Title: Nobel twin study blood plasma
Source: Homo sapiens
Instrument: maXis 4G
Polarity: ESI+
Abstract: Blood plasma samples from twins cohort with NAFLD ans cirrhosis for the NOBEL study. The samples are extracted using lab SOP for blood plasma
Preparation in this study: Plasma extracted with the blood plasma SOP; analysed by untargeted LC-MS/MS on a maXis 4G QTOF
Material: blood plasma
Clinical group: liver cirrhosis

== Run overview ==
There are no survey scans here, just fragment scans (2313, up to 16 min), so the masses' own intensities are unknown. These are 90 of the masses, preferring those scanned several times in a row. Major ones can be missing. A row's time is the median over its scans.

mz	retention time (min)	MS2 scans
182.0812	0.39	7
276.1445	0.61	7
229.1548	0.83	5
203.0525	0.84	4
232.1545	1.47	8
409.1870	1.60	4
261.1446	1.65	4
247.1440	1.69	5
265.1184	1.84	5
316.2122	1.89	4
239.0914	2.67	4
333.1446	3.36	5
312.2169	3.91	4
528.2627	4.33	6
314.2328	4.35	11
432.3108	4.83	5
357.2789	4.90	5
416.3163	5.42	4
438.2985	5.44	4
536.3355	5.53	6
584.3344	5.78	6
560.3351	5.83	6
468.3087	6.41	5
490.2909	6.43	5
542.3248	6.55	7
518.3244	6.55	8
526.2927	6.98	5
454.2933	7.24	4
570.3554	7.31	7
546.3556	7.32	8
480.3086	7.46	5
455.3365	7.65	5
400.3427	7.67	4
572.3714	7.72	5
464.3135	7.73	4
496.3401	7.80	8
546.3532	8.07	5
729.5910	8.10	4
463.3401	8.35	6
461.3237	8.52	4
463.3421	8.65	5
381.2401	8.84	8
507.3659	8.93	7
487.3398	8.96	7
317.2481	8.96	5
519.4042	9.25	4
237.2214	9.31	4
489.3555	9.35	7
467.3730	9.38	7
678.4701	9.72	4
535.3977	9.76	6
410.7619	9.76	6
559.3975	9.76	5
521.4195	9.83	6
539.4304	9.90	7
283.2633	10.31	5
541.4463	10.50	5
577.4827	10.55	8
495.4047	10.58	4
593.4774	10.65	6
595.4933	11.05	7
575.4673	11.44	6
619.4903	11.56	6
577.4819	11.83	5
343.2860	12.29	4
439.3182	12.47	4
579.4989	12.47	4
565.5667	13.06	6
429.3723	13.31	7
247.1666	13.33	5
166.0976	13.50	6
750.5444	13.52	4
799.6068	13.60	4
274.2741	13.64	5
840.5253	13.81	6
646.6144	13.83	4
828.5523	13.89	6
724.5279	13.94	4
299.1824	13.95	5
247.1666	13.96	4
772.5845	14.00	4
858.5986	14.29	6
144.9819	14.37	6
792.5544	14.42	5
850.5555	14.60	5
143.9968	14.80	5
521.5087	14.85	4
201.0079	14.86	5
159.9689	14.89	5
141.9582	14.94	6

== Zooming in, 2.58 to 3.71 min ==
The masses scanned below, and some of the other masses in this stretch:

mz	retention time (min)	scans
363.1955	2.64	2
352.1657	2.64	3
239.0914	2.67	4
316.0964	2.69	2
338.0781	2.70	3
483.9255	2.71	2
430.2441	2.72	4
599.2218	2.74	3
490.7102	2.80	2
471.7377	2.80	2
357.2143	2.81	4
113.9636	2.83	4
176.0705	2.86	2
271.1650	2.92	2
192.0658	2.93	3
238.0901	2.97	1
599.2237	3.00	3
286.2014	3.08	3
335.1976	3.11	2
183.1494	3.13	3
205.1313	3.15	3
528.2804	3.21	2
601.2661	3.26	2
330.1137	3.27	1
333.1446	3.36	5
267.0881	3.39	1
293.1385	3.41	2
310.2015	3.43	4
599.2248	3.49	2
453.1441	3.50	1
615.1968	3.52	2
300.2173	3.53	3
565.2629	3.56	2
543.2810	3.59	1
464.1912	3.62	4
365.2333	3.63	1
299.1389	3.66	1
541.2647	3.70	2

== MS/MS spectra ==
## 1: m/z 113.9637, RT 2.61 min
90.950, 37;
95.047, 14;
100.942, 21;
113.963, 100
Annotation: Reads as iron adduct ion (FeC2H4NO+). A better scan would help confirm this. Confidence 0.94.

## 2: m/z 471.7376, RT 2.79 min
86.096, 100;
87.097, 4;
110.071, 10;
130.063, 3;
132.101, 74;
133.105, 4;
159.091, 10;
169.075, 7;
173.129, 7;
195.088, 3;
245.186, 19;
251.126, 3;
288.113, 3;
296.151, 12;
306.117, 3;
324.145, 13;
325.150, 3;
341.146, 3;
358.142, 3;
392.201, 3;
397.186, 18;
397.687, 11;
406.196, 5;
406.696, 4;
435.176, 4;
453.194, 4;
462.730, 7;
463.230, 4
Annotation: By mass alone: 159.091 C10H11N2+, 132.101 C6H14NO2+, 110.071 C5H8N3+, 86.096 C5H12N+. Commonly read as 86.096 (leucine or isoleucine immonium), though other structures fit. No formula scored well. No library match.

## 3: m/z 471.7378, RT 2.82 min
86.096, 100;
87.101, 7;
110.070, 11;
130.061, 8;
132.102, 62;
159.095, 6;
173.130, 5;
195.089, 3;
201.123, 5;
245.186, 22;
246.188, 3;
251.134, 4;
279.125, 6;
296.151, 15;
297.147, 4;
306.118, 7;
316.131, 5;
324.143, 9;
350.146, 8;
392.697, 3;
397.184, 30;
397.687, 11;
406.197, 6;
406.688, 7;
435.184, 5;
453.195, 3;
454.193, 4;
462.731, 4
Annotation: By mass alone: 132.102 C6H14NO2+, 86.096 C5H12N+. Commonly read as 86.096 (leucine or isoleucine immonium), though other structures fit. No formula scored well. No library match.

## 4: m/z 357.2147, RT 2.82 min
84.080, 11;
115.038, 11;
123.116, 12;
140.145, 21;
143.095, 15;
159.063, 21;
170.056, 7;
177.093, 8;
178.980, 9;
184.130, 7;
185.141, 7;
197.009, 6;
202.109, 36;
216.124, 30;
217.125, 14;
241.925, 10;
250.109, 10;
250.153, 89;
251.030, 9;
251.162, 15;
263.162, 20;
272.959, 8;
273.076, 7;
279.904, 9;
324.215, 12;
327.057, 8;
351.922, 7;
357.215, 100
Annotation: By mass alone: 123.116 C9H15+, 84.080 C5H10N+. No formula scored well. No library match.

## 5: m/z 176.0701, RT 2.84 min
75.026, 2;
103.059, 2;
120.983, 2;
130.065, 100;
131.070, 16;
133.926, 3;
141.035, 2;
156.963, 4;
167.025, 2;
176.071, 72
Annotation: Likely Indole-3-acetic acid, O=C(O)Cc1c[nH]c2ccccc12 (C10H9NO2, [M+H]+). A better scan would help confirm this. Confidence 0.75.
Candidates for C10H9NO2 [M+H]+, with the chance of each: Indole-3-acetic acid, O=C(O)Cc1c[nH]c2ccccc12, p=75% | none of these, p=25%
Assigned peaks: 130.065: C9H8N+ indolylmethyl (quinolinium) | 176.071: C10H10NO2+ precursor

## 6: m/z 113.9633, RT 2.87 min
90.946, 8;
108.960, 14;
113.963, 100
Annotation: Reads as iron adduct ion (FeC2H4NO+). A better scan would help confirm this. Confidence 0.94.

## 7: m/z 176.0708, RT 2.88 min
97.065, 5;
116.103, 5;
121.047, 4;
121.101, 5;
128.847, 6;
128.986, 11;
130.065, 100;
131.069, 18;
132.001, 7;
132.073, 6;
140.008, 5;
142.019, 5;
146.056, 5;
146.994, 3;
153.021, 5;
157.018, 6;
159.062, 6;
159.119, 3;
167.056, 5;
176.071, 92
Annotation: C10H10NO2+; most likely C10H9NO2 as [M+H]+. No structure assigned. A better scan would help confirm this. Confidence 0.93.
Candidates for C10H9NO2 [M+H]+, with the chance of each: Indole-3-acetic acid, O=C(O)Cc1c[nH]c2ccccc12, p=46% | none of these, p=54%
Assigned peaks: 130.065: C9H8N+ | 176.071: C10H10NO2+ precursor

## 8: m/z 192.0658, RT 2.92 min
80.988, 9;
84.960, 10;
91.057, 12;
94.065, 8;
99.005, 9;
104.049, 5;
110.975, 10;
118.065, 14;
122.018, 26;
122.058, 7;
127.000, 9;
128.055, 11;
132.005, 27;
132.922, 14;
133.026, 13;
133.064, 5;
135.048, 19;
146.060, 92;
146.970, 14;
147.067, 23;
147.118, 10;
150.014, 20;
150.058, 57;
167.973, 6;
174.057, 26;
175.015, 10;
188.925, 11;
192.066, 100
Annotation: Composition C10H10NO3+; not identified further.

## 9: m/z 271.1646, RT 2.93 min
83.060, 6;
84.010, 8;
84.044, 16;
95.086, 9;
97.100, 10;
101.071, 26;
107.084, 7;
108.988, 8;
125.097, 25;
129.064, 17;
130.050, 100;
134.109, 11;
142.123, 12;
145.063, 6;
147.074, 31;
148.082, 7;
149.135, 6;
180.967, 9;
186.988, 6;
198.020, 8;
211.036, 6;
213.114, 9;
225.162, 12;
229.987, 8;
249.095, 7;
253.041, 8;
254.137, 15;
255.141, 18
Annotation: Losses from the precursor: NH3 to 254.137. By mass alone: 101.071 C4H9N2O+, 84.044 C4H6NO+, 83.060 C4H7N2+. Commonly read as 84.044 (glutamate or glutamine fragment), though other structures fit. No formula scored well. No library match.

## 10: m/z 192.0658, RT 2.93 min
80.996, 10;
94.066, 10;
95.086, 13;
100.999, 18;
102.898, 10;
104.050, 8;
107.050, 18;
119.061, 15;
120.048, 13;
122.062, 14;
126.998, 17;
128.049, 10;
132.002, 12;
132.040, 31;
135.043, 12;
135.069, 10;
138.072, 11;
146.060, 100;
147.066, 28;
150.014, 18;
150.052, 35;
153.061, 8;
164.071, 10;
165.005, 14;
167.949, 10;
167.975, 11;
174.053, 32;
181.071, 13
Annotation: Composition C10H10NO3+; not identified further. Much of the strong signal is not assigned to this ion.

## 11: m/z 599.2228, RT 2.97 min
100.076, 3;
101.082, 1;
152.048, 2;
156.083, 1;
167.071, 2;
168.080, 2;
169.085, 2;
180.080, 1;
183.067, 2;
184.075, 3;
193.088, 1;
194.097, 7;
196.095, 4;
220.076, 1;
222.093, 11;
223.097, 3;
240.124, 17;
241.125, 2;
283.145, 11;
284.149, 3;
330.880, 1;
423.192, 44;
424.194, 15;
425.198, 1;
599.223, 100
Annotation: C30H35N2O11+; most likely C30H34N2O11 as [M+H]+. No structure assigned.

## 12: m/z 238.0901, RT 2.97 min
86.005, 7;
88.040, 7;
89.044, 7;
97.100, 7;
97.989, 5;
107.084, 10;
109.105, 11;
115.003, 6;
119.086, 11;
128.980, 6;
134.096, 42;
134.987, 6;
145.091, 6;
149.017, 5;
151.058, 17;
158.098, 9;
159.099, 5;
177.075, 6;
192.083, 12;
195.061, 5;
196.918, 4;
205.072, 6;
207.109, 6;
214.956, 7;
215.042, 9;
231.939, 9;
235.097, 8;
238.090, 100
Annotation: Composition C12H16NO2S+; not identified further. A better scan would help confirm this.

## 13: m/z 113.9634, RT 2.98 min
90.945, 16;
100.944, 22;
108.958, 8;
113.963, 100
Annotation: Reads as iron adduct ion (FeC2H4NO+). Confidence 0.96.

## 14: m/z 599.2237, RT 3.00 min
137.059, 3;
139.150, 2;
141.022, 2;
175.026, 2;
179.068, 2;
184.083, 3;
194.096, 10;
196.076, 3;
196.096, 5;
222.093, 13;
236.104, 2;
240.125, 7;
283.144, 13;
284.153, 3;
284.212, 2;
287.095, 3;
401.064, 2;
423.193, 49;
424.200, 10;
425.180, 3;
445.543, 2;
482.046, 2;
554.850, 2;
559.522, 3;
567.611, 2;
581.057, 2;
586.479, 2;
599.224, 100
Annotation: C30H35N2O11+; most likely C30H34N2O11 as [M+H]+. No structure assigned. A better scan would help confirm this. Confidence 0.91.
Assigned peaks: 137.059: C8H9O2+ | 194.096: C14H12N+ | 196.076: C13H10NO+ | 196.096: C10H14NO3+ | 240.125: C15H16N2O+• | 283.144: C17H19N2O2+ | 423.193: C29H27O3+ | 424.200: C24H28N2O5+• | 425.180: C21H29O9+ | 599.224: C30H35N2O11+ precursor

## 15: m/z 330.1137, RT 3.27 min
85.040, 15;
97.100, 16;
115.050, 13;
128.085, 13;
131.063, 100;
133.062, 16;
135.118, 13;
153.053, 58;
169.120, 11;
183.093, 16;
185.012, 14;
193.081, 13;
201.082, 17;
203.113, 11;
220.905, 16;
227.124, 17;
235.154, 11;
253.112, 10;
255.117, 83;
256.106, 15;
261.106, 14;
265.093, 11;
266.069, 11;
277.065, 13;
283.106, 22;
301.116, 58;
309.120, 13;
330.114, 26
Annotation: By mass alone: 115.050 C4H7N2O2+, 85.040 C3H5N2O+. No formula scored well. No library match.

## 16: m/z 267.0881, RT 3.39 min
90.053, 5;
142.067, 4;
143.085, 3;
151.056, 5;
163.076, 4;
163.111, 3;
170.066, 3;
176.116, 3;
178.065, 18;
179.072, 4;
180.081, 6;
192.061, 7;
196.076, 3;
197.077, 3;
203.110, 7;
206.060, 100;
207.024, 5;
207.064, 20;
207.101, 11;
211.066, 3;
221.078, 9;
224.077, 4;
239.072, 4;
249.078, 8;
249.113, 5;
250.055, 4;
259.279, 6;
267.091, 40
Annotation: Ranked ion formulas (unconfirmed): C14H11N4O2+ 0.19. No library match.

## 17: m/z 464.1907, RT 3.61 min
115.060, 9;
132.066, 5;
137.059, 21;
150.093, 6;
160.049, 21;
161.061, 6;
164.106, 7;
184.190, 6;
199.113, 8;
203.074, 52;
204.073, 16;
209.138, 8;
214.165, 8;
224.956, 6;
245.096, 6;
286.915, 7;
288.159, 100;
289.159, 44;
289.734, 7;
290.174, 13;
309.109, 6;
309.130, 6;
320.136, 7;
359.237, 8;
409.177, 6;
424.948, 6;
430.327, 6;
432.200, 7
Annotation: Best ion formula, uncertain: C23H30NO9+. A better scan would help confirm this. Confidence 0.81.
Assigned peaks: 132.066: C5H10NO3+ | 137.059: C8H9O2+ | 164.106: C10H14NO+ | 209.138: C9H21O5+ | 245.096: C18H13O+ | 288.159: C17H22NO3+ | 289.159: C21H21O+ | 290.174: C17H24NO3+

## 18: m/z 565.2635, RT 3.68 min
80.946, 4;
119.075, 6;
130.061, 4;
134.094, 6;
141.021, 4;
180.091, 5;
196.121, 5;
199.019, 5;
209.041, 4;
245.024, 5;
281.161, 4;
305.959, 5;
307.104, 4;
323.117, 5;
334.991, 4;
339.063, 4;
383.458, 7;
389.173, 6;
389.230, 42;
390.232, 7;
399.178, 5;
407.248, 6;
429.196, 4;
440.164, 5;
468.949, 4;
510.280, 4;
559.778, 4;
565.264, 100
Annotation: Best ion formula, uncertain: C27H42NaO11+. A better scan would help confirm this. Confidence 0.76.
Assigned peaks: 209.041: C8H10NaO5+ | 389.230: C21H34NaO5+ | 399.178: C21H28NaO6+ | 440.164: C19H29NaO10+• | 565.264: C27H42NaO11+ precursor

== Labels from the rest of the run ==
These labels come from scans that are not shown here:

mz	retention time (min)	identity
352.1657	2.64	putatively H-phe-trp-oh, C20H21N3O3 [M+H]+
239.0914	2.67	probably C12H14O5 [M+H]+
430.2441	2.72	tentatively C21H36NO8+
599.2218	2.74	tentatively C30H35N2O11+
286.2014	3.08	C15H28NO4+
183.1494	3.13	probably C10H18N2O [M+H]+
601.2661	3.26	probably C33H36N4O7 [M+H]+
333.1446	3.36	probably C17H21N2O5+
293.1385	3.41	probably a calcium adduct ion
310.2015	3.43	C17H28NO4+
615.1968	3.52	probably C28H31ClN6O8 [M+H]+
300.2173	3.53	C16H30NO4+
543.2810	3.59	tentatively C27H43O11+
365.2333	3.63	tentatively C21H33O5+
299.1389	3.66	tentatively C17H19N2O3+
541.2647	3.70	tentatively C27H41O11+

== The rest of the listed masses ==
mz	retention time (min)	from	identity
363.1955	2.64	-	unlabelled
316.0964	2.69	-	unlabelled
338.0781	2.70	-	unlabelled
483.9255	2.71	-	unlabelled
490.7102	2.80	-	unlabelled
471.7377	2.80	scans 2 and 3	unlabelled
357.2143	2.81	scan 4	unlabelled
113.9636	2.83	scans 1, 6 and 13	probably an iron adduct ion
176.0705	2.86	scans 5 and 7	likely Indole-3-acetic acid, C10H9NO2 [M+H]+
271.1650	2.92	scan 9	unlabelled
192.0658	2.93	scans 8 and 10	probably C10H10NO3+
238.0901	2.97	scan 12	probably C12H16NO2S+
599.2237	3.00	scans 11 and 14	probably C30H34N2O11 [M+H]+
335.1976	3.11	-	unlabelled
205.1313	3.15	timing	probably [M+Na]+ of the molecule that gives 183.1494 (C10H18N2O)
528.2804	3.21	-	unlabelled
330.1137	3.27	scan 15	unlabelled
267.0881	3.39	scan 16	unlabelled
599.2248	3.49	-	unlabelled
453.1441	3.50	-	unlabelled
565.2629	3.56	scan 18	tentatively C27H42NaO11+
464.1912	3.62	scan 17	tentatively C23H30NO9+

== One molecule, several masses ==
- At 3.13 min, 2 masses probably come from one molecule, C10H18N2O: 183.1494 [M+H]+ and 205.1313 [M+Na]+.